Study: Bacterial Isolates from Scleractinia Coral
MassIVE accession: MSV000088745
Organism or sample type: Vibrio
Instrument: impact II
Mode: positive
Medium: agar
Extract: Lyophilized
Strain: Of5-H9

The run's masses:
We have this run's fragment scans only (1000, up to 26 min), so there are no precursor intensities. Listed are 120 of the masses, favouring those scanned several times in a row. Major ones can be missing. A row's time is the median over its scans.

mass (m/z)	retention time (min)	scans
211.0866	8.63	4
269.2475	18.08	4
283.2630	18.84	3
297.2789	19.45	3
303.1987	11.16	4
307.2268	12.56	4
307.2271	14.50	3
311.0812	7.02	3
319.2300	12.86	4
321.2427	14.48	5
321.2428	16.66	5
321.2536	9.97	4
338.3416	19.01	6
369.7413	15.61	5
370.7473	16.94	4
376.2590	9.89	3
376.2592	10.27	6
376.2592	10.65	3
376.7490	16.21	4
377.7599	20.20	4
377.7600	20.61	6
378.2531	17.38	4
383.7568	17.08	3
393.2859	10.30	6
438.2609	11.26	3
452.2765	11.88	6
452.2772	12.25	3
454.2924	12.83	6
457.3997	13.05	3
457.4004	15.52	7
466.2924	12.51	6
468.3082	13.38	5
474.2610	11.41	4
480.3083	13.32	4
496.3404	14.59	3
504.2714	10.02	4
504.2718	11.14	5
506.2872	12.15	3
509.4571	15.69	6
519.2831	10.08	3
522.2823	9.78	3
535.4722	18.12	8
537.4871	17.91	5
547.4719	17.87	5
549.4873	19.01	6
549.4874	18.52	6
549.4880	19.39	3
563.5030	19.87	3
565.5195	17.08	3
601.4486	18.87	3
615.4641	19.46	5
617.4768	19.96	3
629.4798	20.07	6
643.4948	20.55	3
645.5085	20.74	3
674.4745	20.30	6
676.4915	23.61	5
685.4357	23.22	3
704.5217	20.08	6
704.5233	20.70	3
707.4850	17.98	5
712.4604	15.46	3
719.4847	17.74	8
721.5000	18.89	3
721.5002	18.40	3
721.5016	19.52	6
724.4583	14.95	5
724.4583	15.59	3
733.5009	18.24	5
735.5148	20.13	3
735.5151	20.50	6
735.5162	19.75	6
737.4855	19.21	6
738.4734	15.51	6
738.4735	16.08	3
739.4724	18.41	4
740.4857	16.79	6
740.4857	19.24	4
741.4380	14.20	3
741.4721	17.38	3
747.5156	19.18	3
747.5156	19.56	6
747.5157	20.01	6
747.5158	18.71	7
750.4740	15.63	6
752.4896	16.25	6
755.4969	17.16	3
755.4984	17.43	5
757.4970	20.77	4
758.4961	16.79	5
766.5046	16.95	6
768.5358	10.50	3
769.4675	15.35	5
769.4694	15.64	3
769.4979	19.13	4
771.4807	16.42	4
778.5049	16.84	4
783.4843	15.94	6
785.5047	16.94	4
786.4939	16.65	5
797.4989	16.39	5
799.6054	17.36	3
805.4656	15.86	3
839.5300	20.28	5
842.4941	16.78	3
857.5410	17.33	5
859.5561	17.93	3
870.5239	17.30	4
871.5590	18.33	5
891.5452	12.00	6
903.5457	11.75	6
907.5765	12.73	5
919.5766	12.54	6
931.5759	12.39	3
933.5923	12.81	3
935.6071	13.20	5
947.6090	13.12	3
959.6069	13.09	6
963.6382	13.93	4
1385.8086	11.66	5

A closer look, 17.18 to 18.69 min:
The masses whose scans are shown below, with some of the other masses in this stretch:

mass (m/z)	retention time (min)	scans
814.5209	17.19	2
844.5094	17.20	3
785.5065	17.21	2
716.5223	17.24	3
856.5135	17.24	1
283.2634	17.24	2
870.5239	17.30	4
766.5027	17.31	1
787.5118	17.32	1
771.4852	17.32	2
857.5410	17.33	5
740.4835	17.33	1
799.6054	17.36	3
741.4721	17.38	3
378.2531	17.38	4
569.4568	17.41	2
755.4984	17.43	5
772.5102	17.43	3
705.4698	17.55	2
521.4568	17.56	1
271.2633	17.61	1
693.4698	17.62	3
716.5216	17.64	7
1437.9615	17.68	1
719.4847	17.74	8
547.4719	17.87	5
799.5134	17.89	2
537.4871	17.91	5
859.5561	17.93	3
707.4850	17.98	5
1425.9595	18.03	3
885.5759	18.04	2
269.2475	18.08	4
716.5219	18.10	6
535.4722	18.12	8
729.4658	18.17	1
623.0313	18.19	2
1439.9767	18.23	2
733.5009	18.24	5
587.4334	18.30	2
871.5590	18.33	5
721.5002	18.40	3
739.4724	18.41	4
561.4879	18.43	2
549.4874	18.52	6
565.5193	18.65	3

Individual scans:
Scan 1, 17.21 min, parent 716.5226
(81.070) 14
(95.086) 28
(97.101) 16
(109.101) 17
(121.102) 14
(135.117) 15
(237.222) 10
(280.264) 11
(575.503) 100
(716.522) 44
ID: phosphatidylethanolamine; PE 34:2; C39H74NO8P; [M+H]+. Sum composition; the individual chains are not resolved.
Peaks:
- 81.070 C6H9+
- 95.086 C7H11+
- 97.101 C7H13+
- 109.101 C8H13+
- 135.117 C10H15+
- 237.222 C16H29O+
- 280.264 C18H34NO+
- 575.503 C37H67O4+
- 716.522 C39H75NO8P+ (precursor)

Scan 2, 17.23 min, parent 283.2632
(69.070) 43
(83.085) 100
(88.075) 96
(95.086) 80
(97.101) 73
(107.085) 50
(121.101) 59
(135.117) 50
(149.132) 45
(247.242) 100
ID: C18H35O2+; most likely C18H34O2 as [M+H]+. No structure assigned. Confidence 0.84.
Peaks:
- 69.070 C5H9+
- 83.085 C6H11+
- 95.086 C7H11+
- 97.101 C7H13+
- 107.085 C8H11+
- 135.117 C10H15+
- 149.132 C11H17+
- 247.242 C18H31+ loss of 2 H2O

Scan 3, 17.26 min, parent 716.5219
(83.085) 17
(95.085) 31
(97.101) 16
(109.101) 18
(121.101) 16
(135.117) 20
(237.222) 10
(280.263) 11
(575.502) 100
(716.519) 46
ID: PE 34:2, C39H74NO8P, [M+H]+; phosphatidylethanolamine by its class-specific fragments. Sum composition; the individual chains are not resolved.
Peaks:
- 83.085 C6H11+
- 95.085 C7H11+
- 97.101 C7H13+
- 109.101 C8H13+
- 135.117 C10H15+
- 237.222 C16H29O+
- 280.263 C18H34NO+
- 575.502 C37H67O4+
- 716.519 C39H75NO8P+ (precursor)

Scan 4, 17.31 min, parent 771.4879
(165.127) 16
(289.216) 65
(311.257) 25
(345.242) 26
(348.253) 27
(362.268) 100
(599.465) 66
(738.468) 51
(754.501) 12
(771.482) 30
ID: Unassigned.

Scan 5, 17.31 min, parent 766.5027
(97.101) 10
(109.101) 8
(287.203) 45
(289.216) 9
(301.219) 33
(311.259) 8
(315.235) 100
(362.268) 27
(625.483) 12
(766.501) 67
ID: Neutral losses: C2H8NO4P to 625.483. By mass alone: 109.101 C8H13+, 97.101 C7H13+.

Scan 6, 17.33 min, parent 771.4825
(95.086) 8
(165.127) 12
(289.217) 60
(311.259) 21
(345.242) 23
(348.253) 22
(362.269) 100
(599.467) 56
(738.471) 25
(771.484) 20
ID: By mass alone: 165.127 C11H17O+, 95.086 C7H11+.

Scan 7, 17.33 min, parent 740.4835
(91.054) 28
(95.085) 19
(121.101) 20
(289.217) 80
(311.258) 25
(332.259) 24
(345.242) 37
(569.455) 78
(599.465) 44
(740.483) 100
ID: Neutral losses: C2H8NO4P to 599.465. By mass alone: 95.085 C7H11+, 91.054 C7H7+. Commonly read as 91.054 (benzyl or tropylium), though other structures fit. Formula candidates: C40H71NO9P+, score 0.15.

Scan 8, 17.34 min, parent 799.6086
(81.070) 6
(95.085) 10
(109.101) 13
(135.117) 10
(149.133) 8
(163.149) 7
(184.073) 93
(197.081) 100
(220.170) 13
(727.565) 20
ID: By mass alone: 163.149 C12H19+, 149.133 C11H17+, 135.117 C10H15+, 109.101 C8H13+, 95.085 C7H11+, 81.070 C6H9+.

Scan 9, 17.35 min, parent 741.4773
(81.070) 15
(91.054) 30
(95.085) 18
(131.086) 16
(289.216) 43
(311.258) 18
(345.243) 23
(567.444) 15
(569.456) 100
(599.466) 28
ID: By mass alone: 131.086 C10H11+, 95.085 C7H11+, 91.054 C7H7+, 81.070 C6H9+. Commonly read as 91.054 (benzyl or tropylium), though other structures fit.

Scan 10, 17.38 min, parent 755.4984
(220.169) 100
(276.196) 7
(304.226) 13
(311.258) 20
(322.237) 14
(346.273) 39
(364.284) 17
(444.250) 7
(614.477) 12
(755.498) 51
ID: Formula candidates: C47H67N2O6+, score 0.12.

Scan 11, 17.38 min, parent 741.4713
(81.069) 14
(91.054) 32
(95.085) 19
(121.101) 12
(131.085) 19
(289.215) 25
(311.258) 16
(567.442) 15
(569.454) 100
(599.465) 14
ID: Composition C40H70O10P+; not identified further. Confidence 1.00. Class: Glycerophospholipids.
Peaks:
- 81.069 C6H9+
- 91.054 C7H7+
- 95.085 C7H11+
- 131.085 C10H11+
- 289.215 C19H29O2+
- 311.258 C19H35O3+
- 567.442 C37H59O4+

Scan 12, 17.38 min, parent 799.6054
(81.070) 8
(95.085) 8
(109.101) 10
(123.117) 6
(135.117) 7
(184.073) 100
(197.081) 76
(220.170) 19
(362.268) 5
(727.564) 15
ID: By mass alone: 135.117 C10H15+, 123.117 C9H15+, 109.101 C8H13+, 95.085 C7H11+, 81.070 C6H9+.

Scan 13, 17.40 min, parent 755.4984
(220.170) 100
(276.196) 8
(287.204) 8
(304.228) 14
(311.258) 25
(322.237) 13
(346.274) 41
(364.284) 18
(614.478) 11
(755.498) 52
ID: Neutral losses: C2H8NO4P to 614.478. Formula candidates: C47H67N2O6+, score 0.12.

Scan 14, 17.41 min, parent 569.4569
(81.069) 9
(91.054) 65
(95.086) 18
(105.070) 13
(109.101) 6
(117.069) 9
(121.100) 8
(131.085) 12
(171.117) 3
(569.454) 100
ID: Formula candidates: C37H61O4+, score 0.86. The first would be C37H60O4 as [M+H]+. Assuming C37H61O4+: peaks explained: 171.117 C13H15+, 131.085 C10H11+, 117.069 C9H9+, 109.101 C8H13+, 105.070 C8H9+, 95.086 C7H11+, 91.054 C7H7+, 81.069 C6H9+.

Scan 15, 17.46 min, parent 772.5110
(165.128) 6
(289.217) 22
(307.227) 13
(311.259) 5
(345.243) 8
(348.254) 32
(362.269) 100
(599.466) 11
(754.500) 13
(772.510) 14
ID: Neutral losses: H2O to 754.500. By mass alone: 165.128 C11H17O+.

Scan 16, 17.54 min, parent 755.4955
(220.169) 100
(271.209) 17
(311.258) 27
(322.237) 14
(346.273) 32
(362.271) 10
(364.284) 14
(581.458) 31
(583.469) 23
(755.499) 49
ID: Unknown.

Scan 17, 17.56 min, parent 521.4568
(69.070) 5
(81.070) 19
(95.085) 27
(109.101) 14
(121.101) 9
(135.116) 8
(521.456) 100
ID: The ion is best explained as C33H61O4+.
Peaks:
- 69.070 C5H9+
- 81.070 C6H9+
- 95.085 C7H11+
- 109.101 C8H13+
- 135.116 C10H15+
- 521.456 C33H61O4+ (precursor)

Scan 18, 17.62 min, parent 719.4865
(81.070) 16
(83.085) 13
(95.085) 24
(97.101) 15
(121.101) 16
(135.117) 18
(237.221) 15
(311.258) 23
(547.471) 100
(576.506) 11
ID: Best ion formula, uncertain: C38H72O10P+.
Peaks:
- 81.070 C6H9+
- 83.085 C6H11+
- 95.085 C7H11+
- 97.101 C7H13+
- 135.117 C10H15+
- 237.221 C16H29O+
- 311.258 C19H35O3+
- 547.471 C35H63O4+

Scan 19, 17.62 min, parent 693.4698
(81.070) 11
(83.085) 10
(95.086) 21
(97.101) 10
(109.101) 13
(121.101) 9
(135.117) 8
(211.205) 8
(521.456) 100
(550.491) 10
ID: C36H70O10P+; most likely C36H69O10P as [M+H]+. No structure assigned. Confidence 0.99. Class: Glycerophospholipids.
Peaks:
- 81.070 C6H9+
- 83.085 C6H11+
- 95.086 C7H11+
- 97.101 C7H13+
- 109.101 C8H13+
- 135.117 C10H15+
- 211.205 C14H27O+
- 521.456 C33H61O4+

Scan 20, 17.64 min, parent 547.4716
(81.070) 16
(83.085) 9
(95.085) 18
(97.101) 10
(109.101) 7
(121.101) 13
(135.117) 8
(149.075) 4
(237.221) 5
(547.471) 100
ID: Composition C35H63O4+; not identified further. Confidence 0.97. Class: Glycerolipids. This scan alone may not settle the call.
Peaks:
- 81.070 C6H9+
- 83.085 C6H11+
- 95.085 C7H11+
- 97.101 C7H13+
- 109.101 C8H13+
- 135.117 C10H15+
- 237.221 C16H29O+
- 547.471 C35H63O4+ (precursor)

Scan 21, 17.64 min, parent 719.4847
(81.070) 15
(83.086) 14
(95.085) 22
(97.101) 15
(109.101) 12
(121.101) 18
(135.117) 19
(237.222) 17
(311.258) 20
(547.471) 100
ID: Best ion formula, uncertain: C38H72O10P+.
Peaks:
- 81.070 C6H9+
- 83.086 C6H11+
- 95.085 C7H11+
- 97.101 C7H13+
- 109.101 C8H13+
- 135.117 C10H15+
- 237.222 C16H29O+
- 311.258 C19H35O3+
- 547.471 C35H63O4+

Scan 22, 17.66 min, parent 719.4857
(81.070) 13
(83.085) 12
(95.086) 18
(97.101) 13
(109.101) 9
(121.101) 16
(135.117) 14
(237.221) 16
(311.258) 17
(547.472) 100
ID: Best ion formula, uncertain: C38H72O10P+.
Peaks:
- 81.070 C6H9+
- 83.085 C6H11+
- 95.086 C7H11+
- 97.101 C7H13+
- 109.101 C8H13+
- 135.117 C10H15+
- 237.221 C16H29O+
- 311.258 C19H35O3+
- 547.472 C35H63O4+

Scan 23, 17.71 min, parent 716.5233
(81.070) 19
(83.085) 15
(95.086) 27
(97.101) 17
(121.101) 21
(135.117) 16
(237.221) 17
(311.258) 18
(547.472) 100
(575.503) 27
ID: Best ion formula, uncertain: C39H75NO8P+. Confidence 0.81. Class: Glycerophospholipids.
Peaks:
- 81.070 C6H9+
- 83.085 C6H11+
- 95.086 C7H11+
- 97.101 C7H13+
- 135.117 C10H15+
- 237.221 C16H29O+
- 311.258 C19H35O3+
- 547.472 C35H63O4+
- 575.503 C37H67O4+

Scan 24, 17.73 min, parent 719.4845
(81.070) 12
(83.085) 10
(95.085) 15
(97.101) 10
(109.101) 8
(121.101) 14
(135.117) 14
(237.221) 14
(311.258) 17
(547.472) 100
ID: Best ion formula, uncertain: C38H72O10P+.
Peaks:
- 81.070 C6H9+
- 83.085 C6H11+
- 95.085 C7H11+
- 97.101 C7H13+
- 109.101 C8H13+
- 135.117 C10H15+
- 237.221 C16H29O+
- 311.258 C19H35O3+
- 547.472 C35H63O4+

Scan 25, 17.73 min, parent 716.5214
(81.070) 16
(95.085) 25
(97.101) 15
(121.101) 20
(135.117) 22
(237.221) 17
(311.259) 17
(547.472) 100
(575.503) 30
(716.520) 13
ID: Best ion formula, uncertain: C39H75NO8P+. Confidence 0.79. Class: Glycerophospholipids. This scan alone may not settle the call.
Peaks:
- 81.070 C6H9+
- 95.085 C7H11+
- 97.101 C7H13+
- 135.117 C10H15+
- 237.221 C16H29O+
- 311.259 C19H35O3+
- 547.472 C35H63O4+
- 575.503 C37H67O4+
- 716.520 C39H75NO8P+ (precursor)

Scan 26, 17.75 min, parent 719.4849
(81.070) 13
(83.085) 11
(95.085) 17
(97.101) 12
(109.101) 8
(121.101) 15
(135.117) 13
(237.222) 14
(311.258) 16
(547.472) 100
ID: Best ion formula, uncertain: C38H72O10P+.
Peaks:
- 81.070 C6H9+
- 83.085 C6H11+
- 95.085 C7H11+
- 97.101 C7H13+
- 109.101 C8H13+
- 135.117 C10H15+
- 237.222 C16H29O+
- 311.258 C19H35O3+
- 547.472 C35H63O4+

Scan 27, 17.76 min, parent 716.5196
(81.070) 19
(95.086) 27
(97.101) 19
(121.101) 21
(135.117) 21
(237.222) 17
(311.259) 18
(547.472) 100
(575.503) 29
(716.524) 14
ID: Best ion formula, uncertain: C39H75NO8P+. Confidence 0.81. Class: Glycerophospholipids.
Peaks:
- 81.070 C6H9+
- 95.086 C7H11+
- 97.101 C7H13+
- 135.117 C10H15+
- 237.222 C16H29O+
- 311.259 C19H35O3+
- 547.472 C35H63O4+
- 575.503 C37H67O4+
- 716.524 C39H75NO8P+ (precursor)

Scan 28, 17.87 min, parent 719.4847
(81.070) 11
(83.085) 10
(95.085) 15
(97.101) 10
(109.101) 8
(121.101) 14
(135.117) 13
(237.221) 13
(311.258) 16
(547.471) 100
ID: Best ion formula, uncertain: C38H72O10P+.
Peaks:
- 81.070 C6H9+
- 83.085 C6H11+
- 95.085 C7H11+
- 97.101 C7H13+
- 109.101 C8H13+
- 135.117 C10H15+
- 237.221 C16H29O+
- 311.258 C19H35O3+
- 547.471 C35H63O4+

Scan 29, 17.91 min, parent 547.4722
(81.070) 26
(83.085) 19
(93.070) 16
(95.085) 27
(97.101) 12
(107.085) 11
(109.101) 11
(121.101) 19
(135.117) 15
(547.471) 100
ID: Composition C35H63O4+; not identified further. Confidence 0.99. Class: Glycerolipids.
Peaks:
- 81.070 C6H9+
- 83.085 C6H11+
- 93.070 C7H9+
- 95.085 C7H11+
- 97.101 C7H13+
- 107.085 C8H11+
- 109.101 C8H13+
- 135.117 C10H15+
- 547.471 C35H63O4+ (precursor)

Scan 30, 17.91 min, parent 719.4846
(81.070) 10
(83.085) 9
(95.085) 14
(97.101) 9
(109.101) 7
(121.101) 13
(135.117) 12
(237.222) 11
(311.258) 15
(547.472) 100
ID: Best ion formula, uncertain: C38H72O10P+.
Peaks:
- 81.070 C6H9+
- 83.085 C6H11+
- 95.085 C7H11+
- 97.101 C7H13+
- 109.101 C8H13+
- 135.117 C10H15+
- 237.222 C16H29O+
- 311.258 C19H35O3+
- 547.472 C35H63O4+

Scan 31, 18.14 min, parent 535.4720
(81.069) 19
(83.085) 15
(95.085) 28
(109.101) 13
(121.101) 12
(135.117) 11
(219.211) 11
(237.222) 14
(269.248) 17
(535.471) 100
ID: Composition C34H63O4+; not identified further. Confidence 0.91. Class: Glycerolipids.
Peaks:
- 81.069 C6H9+
- 83.085 C6H11+
- 95.085 C7H11+
- 109.101 C8H13+
- 135.117 C10H15+
- 219.211 C16H27+
- 237.222 C16H29O+
- 269.248 C17H33O2+
- 535.471 C34H63O4+ (precursor)

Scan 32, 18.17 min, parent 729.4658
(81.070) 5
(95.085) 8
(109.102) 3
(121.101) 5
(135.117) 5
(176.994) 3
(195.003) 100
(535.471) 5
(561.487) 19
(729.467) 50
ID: C37H71NaO10P+; most likely C37H71O10P as [M+Na]+. No structure assigned. Confidence 0.97. Class: Glycerophospholipids.
Peaks:
- 81.070 C6H9+
- 95.085 C7H11+
- 135.117 C10H15+
- 195.003 C3H9NaO6P+
- 729.467 C37H71NaO10P+ (precursor)

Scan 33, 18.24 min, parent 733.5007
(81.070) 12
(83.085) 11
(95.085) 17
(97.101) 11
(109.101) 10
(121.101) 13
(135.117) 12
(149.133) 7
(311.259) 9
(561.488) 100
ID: C39H74O10P+; most likely C39H73O10P as [M+H]+. No structure assigned. Confidence 1.00. Class: Glycerophospholipids.
Peaks:
- 81.070 C6H9+
- 83.085 C6H11+
- 95.085 C7H11+
- 97.101 C7H13+
- 109.101 C8H13+
- 135.117 C10H15+
- 149.133 C11H17+
- 311.259 C19H35O3+
- 561.488 C36H65O4+

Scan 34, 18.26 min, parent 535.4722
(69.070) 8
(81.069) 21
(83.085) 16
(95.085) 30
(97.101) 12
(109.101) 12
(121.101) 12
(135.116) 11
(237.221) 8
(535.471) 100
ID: Composition C34H63O4+; not identified further. Confidence 0.99. Class: Glycerolipids.
Peaks:
- 69.070 C5H9+
- 81.069 C6H9+
- 83.085 C6H11+
- 95.085 C7H11+
- 97.101 C7H13+
- 109.101 C8H13+
- 135.116 C10H15+
- 237.221 C16H29O+
- 535.471 C34H63O4+ (precursor)

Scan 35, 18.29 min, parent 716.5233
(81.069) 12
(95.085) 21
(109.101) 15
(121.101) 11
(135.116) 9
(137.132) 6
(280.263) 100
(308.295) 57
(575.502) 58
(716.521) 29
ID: Fragments are those of a phosphatidylethanolamine. Mass fits PE 34:2, C39H74NO8P, as [M+H]+.
Peaks:
- 81.069 C6H9+
- 95.085 C7H11+
- 109.101 C8H13+
- 135.116 C10H15+
- 137.132 C10H17+
- 280.263 C18H34NO+
- 308.295 C20H38NO+
- 575.502 C37H67O4+
- 716.521 C39H75NO8P+ (precursor)

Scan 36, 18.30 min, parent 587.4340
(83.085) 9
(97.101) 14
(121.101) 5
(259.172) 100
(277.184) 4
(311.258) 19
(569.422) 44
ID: Formula candidates: C33H63O6S+, score 0.51. The first would be C33H62O6S as [M+H]+. Assuming C33H63O6S+: fragments: 569.422 C33H61O5S+, 311.258 C19H35O3+, 259.172 C14H27O2S+, 97.101 C7H13+, 83.085 C6H11+.

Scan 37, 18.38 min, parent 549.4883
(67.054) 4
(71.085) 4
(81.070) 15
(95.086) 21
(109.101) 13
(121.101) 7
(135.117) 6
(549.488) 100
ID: Best ion formula, uncertain: C35H65O4+. Confidence 0.66.
Peaks:
- 67.054 C5H7+
- 71.085 C5H11+
- 81.070 C6H9+
- 95.086 C7H11+
- 109.101 C8H13+
- 135.117 C10H15+
- 549.488 C35H65O4+ (precursor)

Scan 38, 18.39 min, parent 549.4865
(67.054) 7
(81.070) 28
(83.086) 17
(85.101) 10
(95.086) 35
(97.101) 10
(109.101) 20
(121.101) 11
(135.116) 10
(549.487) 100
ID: C35H65O4+; most likely C35H66O5 as [M+H-H2O]+. No structure assigned. Confidence 0.90. Class: Glycerolipids.
Peaks:
- 67.054 C5H7+
- 81.070 C6H9+
- 83.086 C6H11+
- 85.101 C6H13+
- 95.086 C7H11+
- 97.101 C7H13+
- 109.101 C8H13+
- 135.116 C10H15+
- 549.487 C35H65O4+ (precursor)

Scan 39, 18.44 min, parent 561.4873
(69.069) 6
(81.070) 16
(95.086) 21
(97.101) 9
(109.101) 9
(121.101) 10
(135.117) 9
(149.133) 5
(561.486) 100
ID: Composition C36H65O4+; not identified further. Confidence 0.99.
Peaks:
- 69.069 C5H9+
- 81.070 C6H9+
- 95.086 C7H11+
- 97.101 C7H13+
- 109.101 C8H13+
- 135.117 C10H15+
- 149.133 C11H17+
- 561.486 C36H65O4+ (precursor)

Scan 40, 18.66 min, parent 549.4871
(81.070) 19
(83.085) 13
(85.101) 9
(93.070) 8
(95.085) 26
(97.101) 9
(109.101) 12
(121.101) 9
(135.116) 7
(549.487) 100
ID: Composition C35H65O4+; not identified further. Confidence 1.00. Class: Glycerolipids.
Peaks:
- 81.070 C6H9+
- 83.085 C6H11+
- 85.101 C6H13+
- 93.070 C7H9+
- 95.085 C7H11+
- 97.101 C7H13+
- 109.101 C8H13+
- 135.116 C10H15+
- 549.487 C35H65O4+ (precursor)

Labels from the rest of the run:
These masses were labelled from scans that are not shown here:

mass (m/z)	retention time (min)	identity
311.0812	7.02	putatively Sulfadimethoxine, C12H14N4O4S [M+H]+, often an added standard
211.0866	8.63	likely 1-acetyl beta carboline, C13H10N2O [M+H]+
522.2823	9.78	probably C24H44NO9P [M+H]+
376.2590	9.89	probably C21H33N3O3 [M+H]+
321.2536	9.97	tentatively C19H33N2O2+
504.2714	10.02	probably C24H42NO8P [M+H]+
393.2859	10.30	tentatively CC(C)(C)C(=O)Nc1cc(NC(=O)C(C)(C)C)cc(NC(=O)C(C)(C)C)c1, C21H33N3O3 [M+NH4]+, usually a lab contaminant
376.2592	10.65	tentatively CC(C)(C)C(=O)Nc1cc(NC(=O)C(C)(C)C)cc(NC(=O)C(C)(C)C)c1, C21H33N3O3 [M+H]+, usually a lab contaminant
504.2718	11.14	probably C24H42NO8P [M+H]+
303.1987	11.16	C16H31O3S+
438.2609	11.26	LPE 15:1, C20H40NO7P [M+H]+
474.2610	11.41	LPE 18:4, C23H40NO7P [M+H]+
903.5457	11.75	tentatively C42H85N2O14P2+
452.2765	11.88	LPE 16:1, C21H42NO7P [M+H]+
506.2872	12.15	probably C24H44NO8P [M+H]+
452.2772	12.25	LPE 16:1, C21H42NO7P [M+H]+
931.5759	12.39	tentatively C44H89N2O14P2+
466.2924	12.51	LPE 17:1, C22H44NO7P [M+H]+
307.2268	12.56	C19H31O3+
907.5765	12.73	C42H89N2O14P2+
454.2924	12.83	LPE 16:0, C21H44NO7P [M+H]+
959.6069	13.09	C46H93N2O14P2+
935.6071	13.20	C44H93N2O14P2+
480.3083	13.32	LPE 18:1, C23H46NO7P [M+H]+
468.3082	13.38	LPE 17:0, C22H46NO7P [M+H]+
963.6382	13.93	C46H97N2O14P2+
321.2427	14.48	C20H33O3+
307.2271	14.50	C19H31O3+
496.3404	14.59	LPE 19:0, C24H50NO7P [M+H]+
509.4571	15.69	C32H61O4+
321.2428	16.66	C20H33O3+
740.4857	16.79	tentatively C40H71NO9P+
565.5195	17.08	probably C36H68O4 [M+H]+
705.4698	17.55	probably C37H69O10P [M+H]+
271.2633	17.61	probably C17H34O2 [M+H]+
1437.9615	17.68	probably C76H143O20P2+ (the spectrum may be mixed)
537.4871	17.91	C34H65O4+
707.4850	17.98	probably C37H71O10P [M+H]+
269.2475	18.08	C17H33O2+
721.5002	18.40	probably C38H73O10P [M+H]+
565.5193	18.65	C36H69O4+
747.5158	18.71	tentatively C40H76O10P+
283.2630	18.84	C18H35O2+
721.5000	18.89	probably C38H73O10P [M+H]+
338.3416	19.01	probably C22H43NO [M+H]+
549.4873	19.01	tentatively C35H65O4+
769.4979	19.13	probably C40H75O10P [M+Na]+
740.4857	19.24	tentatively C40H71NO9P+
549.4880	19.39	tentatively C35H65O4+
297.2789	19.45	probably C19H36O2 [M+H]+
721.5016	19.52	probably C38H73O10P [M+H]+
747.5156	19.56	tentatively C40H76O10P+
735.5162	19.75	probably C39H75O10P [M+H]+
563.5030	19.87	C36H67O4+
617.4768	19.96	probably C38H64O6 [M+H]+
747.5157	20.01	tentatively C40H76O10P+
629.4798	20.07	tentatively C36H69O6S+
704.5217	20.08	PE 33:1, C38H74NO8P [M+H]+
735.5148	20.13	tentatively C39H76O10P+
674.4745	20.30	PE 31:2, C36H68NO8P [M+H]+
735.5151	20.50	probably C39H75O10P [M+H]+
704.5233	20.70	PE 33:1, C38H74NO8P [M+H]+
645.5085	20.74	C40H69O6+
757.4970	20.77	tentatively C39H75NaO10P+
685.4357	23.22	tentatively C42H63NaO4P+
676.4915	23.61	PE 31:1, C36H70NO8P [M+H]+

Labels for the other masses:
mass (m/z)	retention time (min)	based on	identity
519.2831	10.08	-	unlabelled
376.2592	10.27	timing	probably [M+H]+ of the molecule that gives 393.2859 (C21H33N3O3), usually a lab contaminant
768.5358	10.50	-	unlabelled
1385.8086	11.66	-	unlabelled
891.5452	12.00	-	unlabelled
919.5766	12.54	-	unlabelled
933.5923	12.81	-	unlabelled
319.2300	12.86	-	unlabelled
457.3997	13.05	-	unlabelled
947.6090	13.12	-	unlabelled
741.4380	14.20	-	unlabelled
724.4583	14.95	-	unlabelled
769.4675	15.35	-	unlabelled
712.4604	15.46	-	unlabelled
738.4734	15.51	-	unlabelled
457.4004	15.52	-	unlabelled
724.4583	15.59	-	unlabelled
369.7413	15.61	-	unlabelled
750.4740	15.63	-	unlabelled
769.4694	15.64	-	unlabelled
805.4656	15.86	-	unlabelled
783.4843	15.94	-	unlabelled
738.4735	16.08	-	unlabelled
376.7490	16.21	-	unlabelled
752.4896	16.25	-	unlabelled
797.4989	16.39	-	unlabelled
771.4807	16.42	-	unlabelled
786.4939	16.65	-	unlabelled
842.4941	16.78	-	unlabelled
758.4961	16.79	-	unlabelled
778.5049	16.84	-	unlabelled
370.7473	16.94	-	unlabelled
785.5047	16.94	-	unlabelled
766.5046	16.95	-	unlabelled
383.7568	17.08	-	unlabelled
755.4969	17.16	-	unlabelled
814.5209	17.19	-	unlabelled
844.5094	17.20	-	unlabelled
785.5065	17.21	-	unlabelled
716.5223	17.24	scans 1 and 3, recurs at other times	PE 34:2, C39H74NO8P [M+H]+ (perhaps background, or a peak's tail)
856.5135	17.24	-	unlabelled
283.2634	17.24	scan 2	probably C18H34O2 [M+H]+
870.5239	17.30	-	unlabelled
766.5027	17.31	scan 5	unlabelled
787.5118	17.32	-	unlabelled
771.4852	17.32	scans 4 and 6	unlabelled
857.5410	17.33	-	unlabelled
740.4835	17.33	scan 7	unlabelled
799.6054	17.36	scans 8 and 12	unlabelled
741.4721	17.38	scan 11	C40H70O10P+
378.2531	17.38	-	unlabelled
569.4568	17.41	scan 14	unlabelled
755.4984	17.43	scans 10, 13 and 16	unlabelled
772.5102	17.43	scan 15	unlabelled
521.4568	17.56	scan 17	C33H61O4+
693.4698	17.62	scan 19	probably C36H69O10P [M+H]+
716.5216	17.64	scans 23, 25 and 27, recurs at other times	tentatively C39H75NO8P+ (perhaps background, or a peak's tail)
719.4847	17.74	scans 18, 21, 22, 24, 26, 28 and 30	tentatively C38H72O10P+
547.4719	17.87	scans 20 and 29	probably C35H63O4+
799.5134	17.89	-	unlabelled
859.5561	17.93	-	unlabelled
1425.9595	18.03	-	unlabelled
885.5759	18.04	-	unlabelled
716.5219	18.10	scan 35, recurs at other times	PE 34:2, C39H74NO8P [M+H]+ (perhaps background, or a peak's tail)
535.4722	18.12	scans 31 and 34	C34H63O4+
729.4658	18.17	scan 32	probably C37H71O10P [M+Na]+
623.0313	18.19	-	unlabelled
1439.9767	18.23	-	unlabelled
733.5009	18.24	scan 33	probably C39H73O10P [M+H]+
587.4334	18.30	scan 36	unlabelled
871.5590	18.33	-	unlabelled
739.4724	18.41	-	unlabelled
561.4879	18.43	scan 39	C36H65O4+
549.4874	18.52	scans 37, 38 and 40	probably C35H66O5 [M+H-H2O]+
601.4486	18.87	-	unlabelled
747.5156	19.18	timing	probably [M+H]+ of the molecule that gives 769.4979 (C40H75O10P)
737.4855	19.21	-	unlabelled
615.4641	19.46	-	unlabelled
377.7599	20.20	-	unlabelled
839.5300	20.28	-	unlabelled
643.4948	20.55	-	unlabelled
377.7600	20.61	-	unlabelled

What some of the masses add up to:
- At 10.30 min, 2 masses probably come from one molecule, tentatively CC(C)(C)C(=O)Nc1cc(NC(=O)C(C)(C)C)cc(NC(=O)C(C)(C)C)c1 (C21H33N3O3), usually a lab contaminant: 393.2859 [M+NH4]+ and 376.2592 [M+H]+.
- At 19.13 min, 2 masses probably come from one molecule, C40H75O10P: 769.4979 [M+Na]+ and 747.5156 [M+H]+.